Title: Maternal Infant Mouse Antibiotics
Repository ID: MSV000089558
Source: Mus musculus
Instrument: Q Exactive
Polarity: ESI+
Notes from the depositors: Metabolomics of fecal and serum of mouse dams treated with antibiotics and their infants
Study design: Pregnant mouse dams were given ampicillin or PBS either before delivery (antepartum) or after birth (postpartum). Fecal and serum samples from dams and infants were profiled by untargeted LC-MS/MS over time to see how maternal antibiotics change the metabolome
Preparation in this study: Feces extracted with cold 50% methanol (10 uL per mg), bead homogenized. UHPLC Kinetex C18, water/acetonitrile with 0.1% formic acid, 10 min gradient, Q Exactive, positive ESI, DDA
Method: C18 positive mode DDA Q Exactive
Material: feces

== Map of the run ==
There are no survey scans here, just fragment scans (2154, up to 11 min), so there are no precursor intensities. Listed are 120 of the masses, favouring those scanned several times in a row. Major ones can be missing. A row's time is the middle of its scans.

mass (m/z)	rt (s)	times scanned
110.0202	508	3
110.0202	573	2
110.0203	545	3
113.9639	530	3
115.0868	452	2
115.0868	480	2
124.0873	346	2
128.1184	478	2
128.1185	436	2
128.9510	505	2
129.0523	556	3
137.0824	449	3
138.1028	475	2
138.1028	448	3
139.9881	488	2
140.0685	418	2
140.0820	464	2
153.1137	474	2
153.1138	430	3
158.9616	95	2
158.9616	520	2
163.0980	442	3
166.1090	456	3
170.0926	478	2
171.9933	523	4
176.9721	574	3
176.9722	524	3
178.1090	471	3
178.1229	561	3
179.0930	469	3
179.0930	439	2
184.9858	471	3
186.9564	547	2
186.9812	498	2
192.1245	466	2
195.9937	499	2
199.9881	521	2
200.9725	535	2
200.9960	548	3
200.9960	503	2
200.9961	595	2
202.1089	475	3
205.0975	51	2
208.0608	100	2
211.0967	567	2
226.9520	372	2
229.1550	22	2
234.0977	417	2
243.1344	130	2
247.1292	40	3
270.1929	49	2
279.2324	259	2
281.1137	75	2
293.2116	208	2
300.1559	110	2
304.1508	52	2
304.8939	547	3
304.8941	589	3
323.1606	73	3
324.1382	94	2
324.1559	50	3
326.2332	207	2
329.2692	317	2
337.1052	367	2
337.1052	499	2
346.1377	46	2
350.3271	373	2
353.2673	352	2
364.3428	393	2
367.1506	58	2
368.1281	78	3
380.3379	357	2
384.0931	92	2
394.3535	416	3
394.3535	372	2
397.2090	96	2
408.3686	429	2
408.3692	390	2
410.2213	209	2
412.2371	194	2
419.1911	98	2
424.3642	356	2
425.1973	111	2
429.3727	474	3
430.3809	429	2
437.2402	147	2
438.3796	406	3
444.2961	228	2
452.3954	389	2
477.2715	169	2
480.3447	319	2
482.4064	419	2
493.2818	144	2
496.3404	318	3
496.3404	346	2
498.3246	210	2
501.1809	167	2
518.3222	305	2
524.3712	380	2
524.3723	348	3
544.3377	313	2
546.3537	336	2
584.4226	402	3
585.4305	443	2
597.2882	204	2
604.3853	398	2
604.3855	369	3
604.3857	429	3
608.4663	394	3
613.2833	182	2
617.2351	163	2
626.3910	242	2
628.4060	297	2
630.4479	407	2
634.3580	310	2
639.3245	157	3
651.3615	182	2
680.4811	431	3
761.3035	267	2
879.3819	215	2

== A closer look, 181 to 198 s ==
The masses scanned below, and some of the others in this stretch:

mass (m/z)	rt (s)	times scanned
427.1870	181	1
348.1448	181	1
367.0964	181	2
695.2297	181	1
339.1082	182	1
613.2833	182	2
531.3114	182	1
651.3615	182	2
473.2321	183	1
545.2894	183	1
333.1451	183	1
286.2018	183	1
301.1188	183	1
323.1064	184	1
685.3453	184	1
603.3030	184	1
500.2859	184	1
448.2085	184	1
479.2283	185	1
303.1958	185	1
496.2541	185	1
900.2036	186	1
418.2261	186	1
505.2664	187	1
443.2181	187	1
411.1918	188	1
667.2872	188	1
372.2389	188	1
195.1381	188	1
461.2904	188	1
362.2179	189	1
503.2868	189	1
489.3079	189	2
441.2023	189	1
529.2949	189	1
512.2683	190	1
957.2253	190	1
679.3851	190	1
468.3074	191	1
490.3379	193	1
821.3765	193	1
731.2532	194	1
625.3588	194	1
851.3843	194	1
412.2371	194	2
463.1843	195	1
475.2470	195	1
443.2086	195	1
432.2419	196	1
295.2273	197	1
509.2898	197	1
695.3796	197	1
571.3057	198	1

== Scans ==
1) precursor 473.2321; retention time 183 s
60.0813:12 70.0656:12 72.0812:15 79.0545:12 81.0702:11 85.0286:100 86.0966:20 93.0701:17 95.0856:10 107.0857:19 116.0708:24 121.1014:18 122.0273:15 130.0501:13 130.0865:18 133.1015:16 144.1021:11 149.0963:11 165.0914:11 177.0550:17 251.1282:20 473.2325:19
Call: Best ion formula, uncertain: C22H37N2O7S+. This scan alone may not settle the call. Confidence 0.76.
Fragment ions:
- 60.0813 = C3H10N+
- 70.0656 = C4H8N+
- 72.0812 = C4H10N+
- 79.0545 = C6H7+
- 81.0702 = C6H9+
- 85.0286 = C4H5O2+
- 86.0966 = C5H12N+
- 93.0701 = C7H9+
- 95.0856 = C7H11+
- 107.0857 = C8H11+
- 116.0708 = C5H10NO2+
- 121.1014 = C9H13+
- 122.0273 = C3H8NO2S+
- 130.0501 = C5H8NO3+
- 130.0865 = C6H12NO2+
- 133.1015 = C10H13+
- 144.1021 = C7H14NO2+
- 149.0963 = C10H13O+
- 165.0914 = C10H13O2+
- 177.0550 = C10H9O3+
- 251.1282 = C14H19O4+
- 473.2325 = C22H37N2O7S+ (precursor)

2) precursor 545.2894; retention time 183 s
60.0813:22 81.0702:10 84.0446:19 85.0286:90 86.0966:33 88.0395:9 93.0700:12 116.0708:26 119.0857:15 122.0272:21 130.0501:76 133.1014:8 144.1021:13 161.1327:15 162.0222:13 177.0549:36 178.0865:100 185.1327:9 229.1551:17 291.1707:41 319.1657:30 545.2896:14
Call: Small ions: 161.1327 C12H17+, 144.1021 C7H14NO2+, 133.1014 C10H13+, 130.0501 C5H8NO3+, 119.0857 C9H11+, 116.0708 C5H10NO2+, 93.0700 C7H9+, 88.0395 C3H6NO2+, 86.0966 C5H12N+, 85.0286 C4H5O2+, 84.0446 C4H6NO+, 81.0702 C6H9+, 60.0813 C3H10N+. Ranked ion formulas (unconfirmed): C26H45N2O8S+, score 0.19. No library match.

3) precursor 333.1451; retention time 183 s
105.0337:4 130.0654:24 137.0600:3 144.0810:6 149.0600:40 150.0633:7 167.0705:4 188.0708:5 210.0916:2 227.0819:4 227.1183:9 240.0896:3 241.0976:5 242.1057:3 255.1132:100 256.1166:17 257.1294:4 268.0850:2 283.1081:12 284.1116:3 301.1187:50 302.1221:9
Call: Ion C17H21N2O5+, likely [M+H]+ of C17H20N2O5; structure open. Confidence 0.91.
Fragment ions:
- 130.0654 = C9H8N+
- 144.0810 = C10H10N+
- 149.0600 = C9H9O2+
- 188.0708 = C11H10NO2+
- 227.0819 = C13H11N2O2+
- 227.1183 = C14H15N2O+
- 241.0976 = C14H13N2O2+
- 255.1132 = C15H15N2O2+
- 283.1081 = C16H15N2O3+
- 301.1187 = C16H17N2O4+

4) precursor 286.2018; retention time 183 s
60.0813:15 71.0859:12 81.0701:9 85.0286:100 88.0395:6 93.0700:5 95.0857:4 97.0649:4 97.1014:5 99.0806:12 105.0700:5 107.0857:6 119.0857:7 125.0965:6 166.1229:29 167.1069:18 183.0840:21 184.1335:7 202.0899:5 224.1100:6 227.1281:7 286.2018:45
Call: Fragments are those of a acylcarnitine. Mass fits CAR 8:1, C15H27NO4, as [M+H]+.
Fragment ions:
- 60.0813 = C3H10N+
- 71.0859 = C5H11+
- 81.0701 = C6H9+
- 85.0286 = C4H5O2+
- 88.0395 = C3H6NO2+
- 93.0700 = C7H9+
- 95.0857 = C7H11+
- 97.0649 = C6H9O+
- 97.1014 = C7H13+
- 99.0806 = C6H11O+
- 105.0700 = C8H9+
- 107.0857 = C8H11+
- 119.0857 = C9H11+
- 125.0965 = C8H13O+
- 166.1229 = C10H16NO+
- 167.1069 = C10H15O2+
- 184.1335 = C10H18NO2+
- 227.1281 = C12H19O4+
- 286.2018 = C15H28NO4+ (precursor)

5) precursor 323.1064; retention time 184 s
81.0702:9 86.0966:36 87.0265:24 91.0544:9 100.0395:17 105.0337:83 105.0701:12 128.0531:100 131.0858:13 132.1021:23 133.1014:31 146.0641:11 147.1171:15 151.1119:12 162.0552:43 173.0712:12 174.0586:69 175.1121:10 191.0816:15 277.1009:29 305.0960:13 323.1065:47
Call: Mass differences fit H2O to 305.0960, CH2O2 to 277.1009. Ranked ion formulas (unconfirmed): C15H19N2O4S+, score 0.94. Top candidate: [M+H]+ of C15H18N2O4S. If C15H19N2O4S+: fragment formulas: 305.0960 C15H17N2O3S+, 277.1009 C14H17N2O2S+, 191.0816 C10H11N2O2+, 175.1121 C12H15O+, 174.0586 C7H12NO2S+, 173.0712 C10H9N2O+, 162.0552 C9H8NO2+, 151.1119 C10H15O+, 147.1171 C11H15+, 146.0641 C6H12NOS+, 133.1014 C10H13+, 132.1021 C6H14NO2+, 131.0858 C10H11+, 128.0531 C6H10NS+, 105.0701 C8H9+, 105.0337 C7H5O+, 100.0395 C4H6NO2+, 91.0544 C7H7+, 87.0265 C4H7S+, 86.0966 C5H12N+, 81.0702 C6H9+. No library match.

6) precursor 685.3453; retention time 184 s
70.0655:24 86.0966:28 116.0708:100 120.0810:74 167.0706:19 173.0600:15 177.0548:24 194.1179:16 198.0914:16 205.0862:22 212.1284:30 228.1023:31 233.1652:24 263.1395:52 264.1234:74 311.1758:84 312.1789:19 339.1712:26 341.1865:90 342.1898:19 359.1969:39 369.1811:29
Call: Best ion formula, uncertain: C35H49N4O10+. Confidence 0.52.
Fragment ions:
- 70.0655 = C4H8N+
- 86.0966 = C5H12N+
- 116.0708 = C5H10NO2+
- 120.0810 = C8H10N+
- 167.0706 = C9H11O3+
- 173.0600 = C11H9O2+
- 177.0548 = C10H9O3+
- 194.1179 = C11H16NO2+
- 198.0914 = C13H12NO+
- 205.0862 = C12H13O3+
- 212.1284 = C11H18NO3+
- 228.1023 = C14H14NO2+
- 233.1652 = C14H21N2O+
- 263.1395 = C14H19N2O3+
- 264.1234 = C14H18NO4+
- 311.1758 = C19H23N2O2+
- 339.1712 = C20H23N2O3+
- 341.1865 = C20H25N2O3+
- 359.1969 = C20H27N2O4+
- 369.1811 = C21H25N2O4+

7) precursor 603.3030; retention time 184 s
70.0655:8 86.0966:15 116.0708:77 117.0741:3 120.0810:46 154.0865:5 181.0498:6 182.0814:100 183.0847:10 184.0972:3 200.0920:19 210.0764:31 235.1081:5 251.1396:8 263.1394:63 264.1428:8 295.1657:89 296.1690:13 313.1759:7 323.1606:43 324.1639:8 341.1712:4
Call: Ion C30H43N4O9+, likely [M+H]+ of C30H42N4O9; structure open. Confidence 0.91. Likely class: Carboxylic acids and derivatives.
Fragment ions:
- 70.0655 = C4H8N+
- 86.0966 = C5H12N+
- 116.0708 = C5H10NO2+
- 120.0810 = C8H10N+
- 154.0865 = C8H12NO2+
- 181.0498 = C9H9O4+
- 182.0814 = C9H12NO3+
- 200.0920 = C9H14NO4+
- 210.0764 = C10H12NO4+
- 235.1081 = C12H15N2O3+
- 251.1396 = C13H19N2O3+
- 263.1394 = C14H19N2O3+
- 295.1657 = C15H23N2O4+
- 313.1759 = C15H25N2O5+
- 323.1606 = C16H23N2O5+

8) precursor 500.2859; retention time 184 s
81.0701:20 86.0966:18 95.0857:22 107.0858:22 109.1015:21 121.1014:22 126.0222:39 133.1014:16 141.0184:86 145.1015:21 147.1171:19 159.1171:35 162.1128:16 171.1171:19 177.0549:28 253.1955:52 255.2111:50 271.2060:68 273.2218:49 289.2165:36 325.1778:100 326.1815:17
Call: Best ion formula, uncertain: C25H42NO9+. The call may need more than this one scan. Confidence 0.58.
Fragment ions:
- 81.0701 = C6H9+
- 95.0857 = C7H11+
- 107.0858 = C8H11+
- 109.1015 = C8H13+
- 121.1014 = C9H13+
- 133.1014 = C10H13+
- 141.0184 = C6H5O4+
- 145.1015 = C11H13+
- 147.1171 = C11H15+
- 159.1171 = C12H15+
- 162.1128 = C7H16NO3+
- 171.1171 = C13H15+
- 177.0549 = C10H9O3+
- 253.1955 = C19H25+
- 255.2111 = C19H27+
- 271.2060 = C19H27O+
- 273.2218 = C19H29O+
- 289.2165 = C19H29O2+
Possible structures for C25H38O9 [M+NH4]+ (probability):
- 11-beta-hydroxyandrosterone-3-glucuronide, CC12CC(O)C3C(CCC4CC(OC5OC(C(=O)O)C(O)C(O)C5O)CCC43C)C1CCC2=O: 0.15
- CC12CC(O)C3C(CCC4CC(OC(=O)C(O)C(O)C(O)C(O)C=O)CCC43C)C1CCC2=O: 0.03
- something else: 0.82

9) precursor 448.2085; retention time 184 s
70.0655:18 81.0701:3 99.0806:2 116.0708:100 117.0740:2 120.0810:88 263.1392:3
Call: Ion C22H30N3O7+, likely [M+H]+ of C22H29N3O7; structure open. Confidence 0.89.
Fragment ions:
- 70.0655 = C4H8N+
- 116.0708 = C5H10NO2+
- 120.0810 = C8H10N+

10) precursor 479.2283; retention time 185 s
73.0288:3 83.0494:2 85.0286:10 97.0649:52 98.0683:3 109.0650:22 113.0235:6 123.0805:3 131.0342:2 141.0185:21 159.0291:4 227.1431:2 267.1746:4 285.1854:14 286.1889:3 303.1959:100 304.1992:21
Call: Ion C25H35O9+, likely [M+H]+ of C25H34O9; structure open. Confidence 0.98.
Fragment ions:
- 85.0286 = C4H5O2+
- 97.0649 = C6H9O+
- 109.0650 = C7H9O+
- 113.0235 = C5H5O3+
- 141.0185 = C6H5O4+
- 267.1746 = C19H23O+
- 285.1854 = C19H25O2+
- 303.1959 = C19H27O3+
Possible structures for C25H34O9 [M+H]+ (probability):
- 4-Hadg, CC12CCC3C(CCC4=C(OC5OC(C(=O)O)C(O)C(O)C5O)C(=O)CCC43C)C1CCC2=O: 0.07
- CC12CCC(=O)C=C1CCC1C2CCC2(C)C(OC3OC(C(=O)O)C(O)C(O)C3O)C(=O)CC12 (in silico): 0.03
- something else: 0.90

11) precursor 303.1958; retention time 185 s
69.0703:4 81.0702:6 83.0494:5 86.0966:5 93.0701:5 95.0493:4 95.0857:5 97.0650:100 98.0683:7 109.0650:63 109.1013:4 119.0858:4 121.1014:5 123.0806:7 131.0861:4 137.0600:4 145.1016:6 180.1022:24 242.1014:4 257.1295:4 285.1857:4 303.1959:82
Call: The ion is C19H27O3+. Confidence 1.00.
Fragment ions:
- 81.0702 = C6H9+
- 83.0494 = C5H7O+
- 93.0701 = C7H9+
- 95.0857 = C7H11+
- 97.0650 = C6H9O+
- 109.0650 = C7H9O+
- 119.0858 = C9H11+
- 121.1014 = C9H13+
- 123.0806 = C8H11O+
- 137.0600 = C8H9O2+
- 145.1016 = C11H13+
- 285.1857 = C19H25O2+
- 303.1959 = C19H27O3+ (precursor)

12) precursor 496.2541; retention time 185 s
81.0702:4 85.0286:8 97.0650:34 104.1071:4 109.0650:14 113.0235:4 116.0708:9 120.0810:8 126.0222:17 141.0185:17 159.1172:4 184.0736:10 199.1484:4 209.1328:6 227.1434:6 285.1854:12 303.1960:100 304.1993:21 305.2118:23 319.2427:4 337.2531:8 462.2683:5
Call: Comes out with scan 10, and together they fit one molecule, C25H34O9, as [M+H]+ there and [M+NH4]+ here. That would make the ion C25H38NO9+.
Fragment ions:
- 85.0286 = C4H5O2+
- 97.0650 = C6H9O+
- 109.0650 = C7H9O+
- 113.0235 = C5H5O3+
- 141.0185 = C6H5O4+
- 209.1328 = C16H17+
- 227.1434 = C16H19O+
- 285.1854 = C19H25O2+
- 303.1960 = C19H27O3+
- 305.2118 = C19H29O3+
- 337.2531 = C24H33O+

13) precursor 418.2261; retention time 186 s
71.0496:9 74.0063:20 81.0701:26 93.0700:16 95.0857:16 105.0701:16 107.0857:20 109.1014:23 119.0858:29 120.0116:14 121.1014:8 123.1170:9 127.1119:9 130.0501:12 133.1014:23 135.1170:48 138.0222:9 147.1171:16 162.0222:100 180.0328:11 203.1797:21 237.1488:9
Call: Ion C20H36NO6S+, likely [M+H]+ of C20H35NO6S; structure open. Confidence 0.89.
Fragment ions:
- 71.0496 = C4H7O+
- 74.0063 = C2H4NS+
- 81.0701 = C6H9+
- 93.0700 = C7H9+
- 95.0857 = C7H11+
- 105.0701 = C8H9+
- 107.0857 = C8H11+
- 109.1014 = C8H13+
- 119.0858 = C9H11+
- 120.0116 = C3H6NO2S+
- 121.1014 = C9H13+
- 123.1170 = C9H15+
- 127.1119 = C8H15O+
- 130.0501 = C5H8NO3+
- 133.1014 = C10H13+
- 135.1170 = C10H15+
- 138.0222 = C3H8NO3S+
- 147.1171 = C11H15+
- 162.0222 = C5H8NO3S+
- 180.0328 = C5H10NO4S+
- 203.1797 = C15H23+
- 237.1488 = C14H21O3+
Possible structures for C20H35NO6S [M+H]+ (probability):
- CC(=O)NC(CS(=O)CC=C(C)CCC=C(C)CCC(O)C(C)(C)O)C(=O)O (in silico): 0.15
- something else: 0.85

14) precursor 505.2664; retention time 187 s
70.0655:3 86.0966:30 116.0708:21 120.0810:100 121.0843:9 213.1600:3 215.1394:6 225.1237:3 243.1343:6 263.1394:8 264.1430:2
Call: The ion is C25H37N4O7+. Confidence 1.00.
Fragment ions:
- 86.0966 = C5H12N+
- 116.0708 = C5H10NO2+
- 120.0810 = C8H10N+
- 215.1394 = C10H19N2O3+
- 243.1343 = C11H19N2O4+
- 263.1394 = C14H19N2O3+

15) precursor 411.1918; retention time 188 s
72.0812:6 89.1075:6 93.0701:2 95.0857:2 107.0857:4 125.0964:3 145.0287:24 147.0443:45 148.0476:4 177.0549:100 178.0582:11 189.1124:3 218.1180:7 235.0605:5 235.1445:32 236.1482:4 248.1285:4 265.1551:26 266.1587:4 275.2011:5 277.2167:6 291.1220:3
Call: [M+H]+ of C23H26N2O5, probably COc1cc(C=CC(=O)NCCCCNC(=O)C=Cc2ccc(O)cc2)ccc1O. Confidence 0.71.
Fragment ions:
- 72.0812 = C4H10N+
- 89.1075 = C4H13N2+
- 107.0857 = C8H11+
- 145.0287 = C9H5O2+
- 147.0443 = C9H7O2+ coumaroyl acylium
- 177.0549 = C10H9O3+ feruloyl acylium
- 218.1180 = C13H16NO2+ (*CCCCNC(=O)C=Cc1ccc(O)cc1)
- 235.0605 = C12H11O5+
- 235.1445 = C13H19N2O2+ (*NCCCCNC(=O)C=Cc1ccc(O)cc1)
- 248.1285 = C14H18NO3+ (*CCCCNC(=O)C=Cc1ccc(O)c(OC)c1)
- 265.1551 = C14H21N2O3+
Possible structures for C23H26N2O5 [M+H]+ (probability):
- COc1cc(C=CC(=O)NCCCCNC(=O)C=Cc2ccc(O)cc2)ccc1O: 0.71
- Coumaroyl feruloylputrescine, COc1cc(C=CC(=O)N(CCCCN)C(=O)C=Cc2ccc(O)cc2)ccc1O: 0.04
- something else: 0.25

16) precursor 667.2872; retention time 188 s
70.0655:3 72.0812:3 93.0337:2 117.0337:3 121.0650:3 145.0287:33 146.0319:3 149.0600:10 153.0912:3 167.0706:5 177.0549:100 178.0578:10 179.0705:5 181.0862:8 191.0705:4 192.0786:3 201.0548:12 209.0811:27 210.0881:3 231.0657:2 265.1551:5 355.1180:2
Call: Best ion formula, uncertain: C35H43N2O11+. Confidence 0.75.
Fragment ions:
- 145.0287 = C9H5O2+
- 149.0600 = C9H9O2+
- 167.0706 = C9H11O3+
- 177.0549 = C10H9O3+
- 179.0705 = C10H11O3+
- 181.0862 = C10H13O3+
- 201.0548 = C12H9O3+
- 209.0811 = C11H13O4+
- 265.1551 = C14H21N2O3+

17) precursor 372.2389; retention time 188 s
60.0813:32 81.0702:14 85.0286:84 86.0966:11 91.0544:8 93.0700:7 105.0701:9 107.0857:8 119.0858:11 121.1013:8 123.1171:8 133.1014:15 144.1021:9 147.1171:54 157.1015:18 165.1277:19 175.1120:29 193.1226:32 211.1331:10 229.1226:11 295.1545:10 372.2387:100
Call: Lipid: CAR 12:2;O2 (C19H33NO6, [M+H]+).
Fragment ions:
- 60.0813 = C3H10N+
- 81.0702 = C6H9+
- 85.0286 = C4H5O2+
- 86.0966 = C5H12N+
- 91.0544 = C7H7+
- 93.0700 = C7H9+
- 105.0701 = C8H9+
- 107.0857 = C8H11+
- 119.0858 = C9H11+
- 121.1013 = C9H13+
- 123.1171 = C9H15+
- 133.1014 = C10H13+
- 144.1021 = C7H14NO2+
- 147.1171 = C11H15+
- 157.1015 = C12H13+
- 165.1277 = C11H17O+
- 175.1120 = C12H15O+
- 193.1226 = C12H17O2+
- 211.1331 = C12H19O3+
- 295.1545 = C16H23O5+
- 372.2387 = C19H34NO6+ (precursor)

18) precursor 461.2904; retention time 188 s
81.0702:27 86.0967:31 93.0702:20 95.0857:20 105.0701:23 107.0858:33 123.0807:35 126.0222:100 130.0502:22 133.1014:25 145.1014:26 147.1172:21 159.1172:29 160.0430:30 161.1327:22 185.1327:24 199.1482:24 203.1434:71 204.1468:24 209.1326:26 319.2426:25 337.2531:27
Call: Small ions: 161.1327 C12H17+, 159.1172 C12H15+, 147.1172 C11H15+, 145.1014 C11H13+, 133.1014 C10H13+, 130.0502 C5H8NO3+, 123.0807 C8H11O+, 107.0858 C8H11+, 105.0701 C8H9+, 95.0857 C7H11+, 93.0702 C7H9+, 86.0967 C5H12N+, 81.0702 C6H9+. Formula: undetermined. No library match.

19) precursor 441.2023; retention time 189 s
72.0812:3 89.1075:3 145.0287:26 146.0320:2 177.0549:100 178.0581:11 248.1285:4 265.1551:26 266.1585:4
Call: Putatively Diferuloyl putrescine (C24H28N2O6, [M+H]+): COc1cc(C=CC(=O)NCCCCNC(=O)C=Cc2ccc(O)c(OC)c2)ccc1O.
Fragment ions:
- 145.0287 = C9H5O2+
- 177.0549 = C10H9O3+ feruloyl acylium
- 248.1285 = C14H18NO3+ (*CCCCNC(=O)C=Cc1ccc(O)c(OC)c1)
- 265.1551 = C14H21N2O3+ (*NCCCCNC(=O)C=Cc1ccc(O)c(OC)c1)

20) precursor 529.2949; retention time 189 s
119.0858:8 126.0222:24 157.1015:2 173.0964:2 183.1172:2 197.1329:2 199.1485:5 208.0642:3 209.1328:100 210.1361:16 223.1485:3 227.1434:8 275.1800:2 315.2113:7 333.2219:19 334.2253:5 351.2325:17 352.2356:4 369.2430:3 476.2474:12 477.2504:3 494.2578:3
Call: Ion C26H45N2O7S+, likely [M+NH4]+ of C26H41NO7S; structure open. Confidence 0.96.
Fragment ions:
- 119.0858 = C9H11+
- 126.0222 = C2H8NO3S+
- 199.1485 = C15H19+
- 227.1434 = C16H19O+
- 476.2474 = C26H38NO5S+

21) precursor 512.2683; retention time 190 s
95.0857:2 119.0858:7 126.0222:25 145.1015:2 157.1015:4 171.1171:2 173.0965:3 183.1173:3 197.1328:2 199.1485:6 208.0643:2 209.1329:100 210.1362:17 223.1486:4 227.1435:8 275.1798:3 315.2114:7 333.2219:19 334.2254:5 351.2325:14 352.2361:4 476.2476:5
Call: Comes out with scan 20, and together they fit one molecule, C26H41NO7S, as [M+NH4]+ there and [M+H]+ here. The ion is then C26H42NO7S+.
Fragment ions:
- 119.0858 = C9H11+
- 126.0222 = C2H8NO3S+
- 199.1485 = C15H19+
- 209.1329 = C16H17+
- 227.1435 = C16H19O+
- 315.2114 = C24H27+
- 333.2219 = C24H29O+
- 351.2325 = C24H31O2+
- 476.2476 = C26H38NO5S+
Possible structures for C26H41NO7S [M+H]+ (probability):
- CC(CCC(=O)NCCS(=O)(=O)O)C1CCC2C3C(O)CC4=CC(=O)CCC4(C)C3CC(O)C12C (in silico): 0.11
- something else: 0.89

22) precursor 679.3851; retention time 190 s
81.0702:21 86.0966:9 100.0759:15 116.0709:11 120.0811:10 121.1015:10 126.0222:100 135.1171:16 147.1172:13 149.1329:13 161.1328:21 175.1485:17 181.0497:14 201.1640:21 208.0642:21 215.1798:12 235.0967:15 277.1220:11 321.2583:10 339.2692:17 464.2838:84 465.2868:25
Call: Ion C32H59N2O11S+, likely [M+NH4]+ of C32H55NO11S; structure open. Confidence 0.93.
Fragment ions:
- 81.0702 = C6H9+
- 86.0966 = C5H12N+
- 100.0759 = C5H10NO+
- 116.0709 = C5H10NO2+
- 120.0811 = C8H10N+
- 121.1015 = C9H13+
- 126.0222 = C2H8NO3S+
- 135.1171 = C10H15+
- 147.1172 = C11H15+
- 149.1329 = C11H17+
- 161.1328 = C12H17+
- 175.1485 = C13H19+
- 181.0497 = C9H9O4+
- 201.1640 = C15H21+
- 208.0642 = C7H14NO4S+
- 215.1798 = C16H23+
- 235.0967 = C13H15O4+
- 339.2692 = C24H35O+
Possible structures for C32H55NO11S [M+NH4]+ (probability):
- CC(CCC(=O)NCCS(=O)(=O)O)C1CCC2C3C(O)CC4CC(OC5OC(CO)C(O)C(O)C5O)CCC4(C)C3CCC12C (in silico): 0.12
- CC(CCC(=O)NCCS(=O)(=O)O)C1CCC2C3C(OC4OC(CO)C(O)C(O)C4O)CC4CC(O)CCC4(C)C3CCC12C (in silico): 0.05
- something else: 0.83

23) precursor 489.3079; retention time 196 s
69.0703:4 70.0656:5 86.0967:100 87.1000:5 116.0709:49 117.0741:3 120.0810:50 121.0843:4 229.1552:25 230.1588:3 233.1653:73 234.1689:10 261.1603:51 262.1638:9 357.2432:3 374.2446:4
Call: Ion C26H41N4O5+, likely [M+H]+ of C26H40N4O5; structure open. Confidence 0.99.
Fragment ions:
- 69.0703 = C5H9+
- 70.0656 = C4H8N+
- 86.0967 = C5H12N+
- 116.0709 = C5H10NO2+
- 120.0810 = C8H10N+
- 229.1552 = C11H21N2O3+
- 233.1653 = C14H21N2O+
- 261.1603 = C15H21N2O2+
- 374.2446 = C21H32N3O3+
Possible structures for C26H40N4O5 [M+H]+ (probability):
- CCC(C)C(N)C(=O)NC(Cc1ccccc1)C(=O)NC(C(=O)N1CCCC1C(=O)O)C(C)CC (in silico): 0.09
- CCC(C)C(N)C(=O)NC(Cc1ccccc1)C(=O)NC(CC(C)C)C(=O)N1CCCC1C(=O)O (in silico): 0.03
- CCC(C)C(NC(=O)C(Cc1ccccc1)NC(=O)C(N)CC(C)C)C(=O)N1CCCC1C(=O)O (in silico): 0.03
- something else: 0.85

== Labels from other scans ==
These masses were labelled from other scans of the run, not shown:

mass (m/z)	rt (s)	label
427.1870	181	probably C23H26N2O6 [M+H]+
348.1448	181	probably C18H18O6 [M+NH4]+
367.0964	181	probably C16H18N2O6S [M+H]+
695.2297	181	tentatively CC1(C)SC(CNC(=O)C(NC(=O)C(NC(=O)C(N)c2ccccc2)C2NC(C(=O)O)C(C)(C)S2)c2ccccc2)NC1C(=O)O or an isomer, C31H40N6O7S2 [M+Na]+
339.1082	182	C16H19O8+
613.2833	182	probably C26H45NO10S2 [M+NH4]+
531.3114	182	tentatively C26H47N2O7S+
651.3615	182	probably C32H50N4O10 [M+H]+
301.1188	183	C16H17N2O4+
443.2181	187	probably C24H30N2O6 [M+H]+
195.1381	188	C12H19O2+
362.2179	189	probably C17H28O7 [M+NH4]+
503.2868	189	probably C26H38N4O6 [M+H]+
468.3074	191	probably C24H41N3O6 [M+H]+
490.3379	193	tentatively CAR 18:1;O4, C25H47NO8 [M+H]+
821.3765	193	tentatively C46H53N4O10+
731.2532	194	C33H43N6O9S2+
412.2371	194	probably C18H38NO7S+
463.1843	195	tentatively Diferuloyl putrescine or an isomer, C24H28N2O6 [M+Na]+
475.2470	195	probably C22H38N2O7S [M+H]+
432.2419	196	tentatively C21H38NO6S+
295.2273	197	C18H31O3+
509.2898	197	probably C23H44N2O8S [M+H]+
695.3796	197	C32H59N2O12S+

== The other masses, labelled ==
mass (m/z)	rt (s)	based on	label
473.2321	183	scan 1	tentatively C22H37N2O7S+
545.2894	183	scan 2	unknown
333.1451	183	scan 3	probably C17H20N2O5 [M+H]+
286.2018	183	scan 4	CAR 8:1, C15H27NO4 [M+H]+
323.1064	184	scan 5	unknown
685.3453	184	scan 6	tentatively C35H49N4O10+
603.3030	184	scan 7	probably C30H42N4O9 [M+H]+
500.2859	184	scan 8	tentatively C25H42NO9+
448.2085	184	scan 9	probably C22H29N3O7 [M+H]+
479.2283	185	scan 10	probably C25H34O9 [M+H]+
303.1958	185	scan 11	C19H27O3+
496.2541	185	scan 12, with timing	probably [M+NH4]+ of the molecule that gives 479.2283 (C25H34O9)
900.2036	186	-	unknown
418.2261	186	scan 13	probably C20H35NO6S [M+H]+
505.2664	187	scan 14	C25H37N4O7+
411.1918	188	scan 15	likely COc1cc(C=CC(=O)NCCCCNC(=O)C=Cc2ccc(O)cc2)ccc1O, C23H26N2O5 [M+H]+
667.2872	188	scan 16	tentatively C35H43N2O11+
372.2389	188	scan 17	CAR 12:2;O2, C19H33NO6 [M+H]+
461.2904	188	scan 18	unknown
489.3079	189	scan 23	probably C26H40N4O5 [M+H]+
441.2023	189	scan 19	putatively Diferuloyl putrescine, C24H28N2O6 [M+H]+
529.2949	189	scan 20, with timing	probably [M+NH4]+ of the molecule that gives 512.2683 (C26H41NO7S)
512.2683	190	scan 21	probably C26H41NO7S [M+H]+
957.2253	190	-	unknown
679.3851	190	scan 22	probably C32H55NO11S [M+NH4]+
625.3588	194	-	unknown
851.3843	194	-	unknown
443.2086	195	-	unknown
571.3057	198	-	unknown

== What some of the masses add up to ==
- At 185 s, 2 masses probably come from one molecule, C25H34O9: 479.2283 [M+H]+ and 496.2541 [M+NH4]+.
- At 190 s, 2 masses probably come from one molecule, C26H41NO7S: 512.2683 [M+H]+ and 529.2949 [M+NH4]+.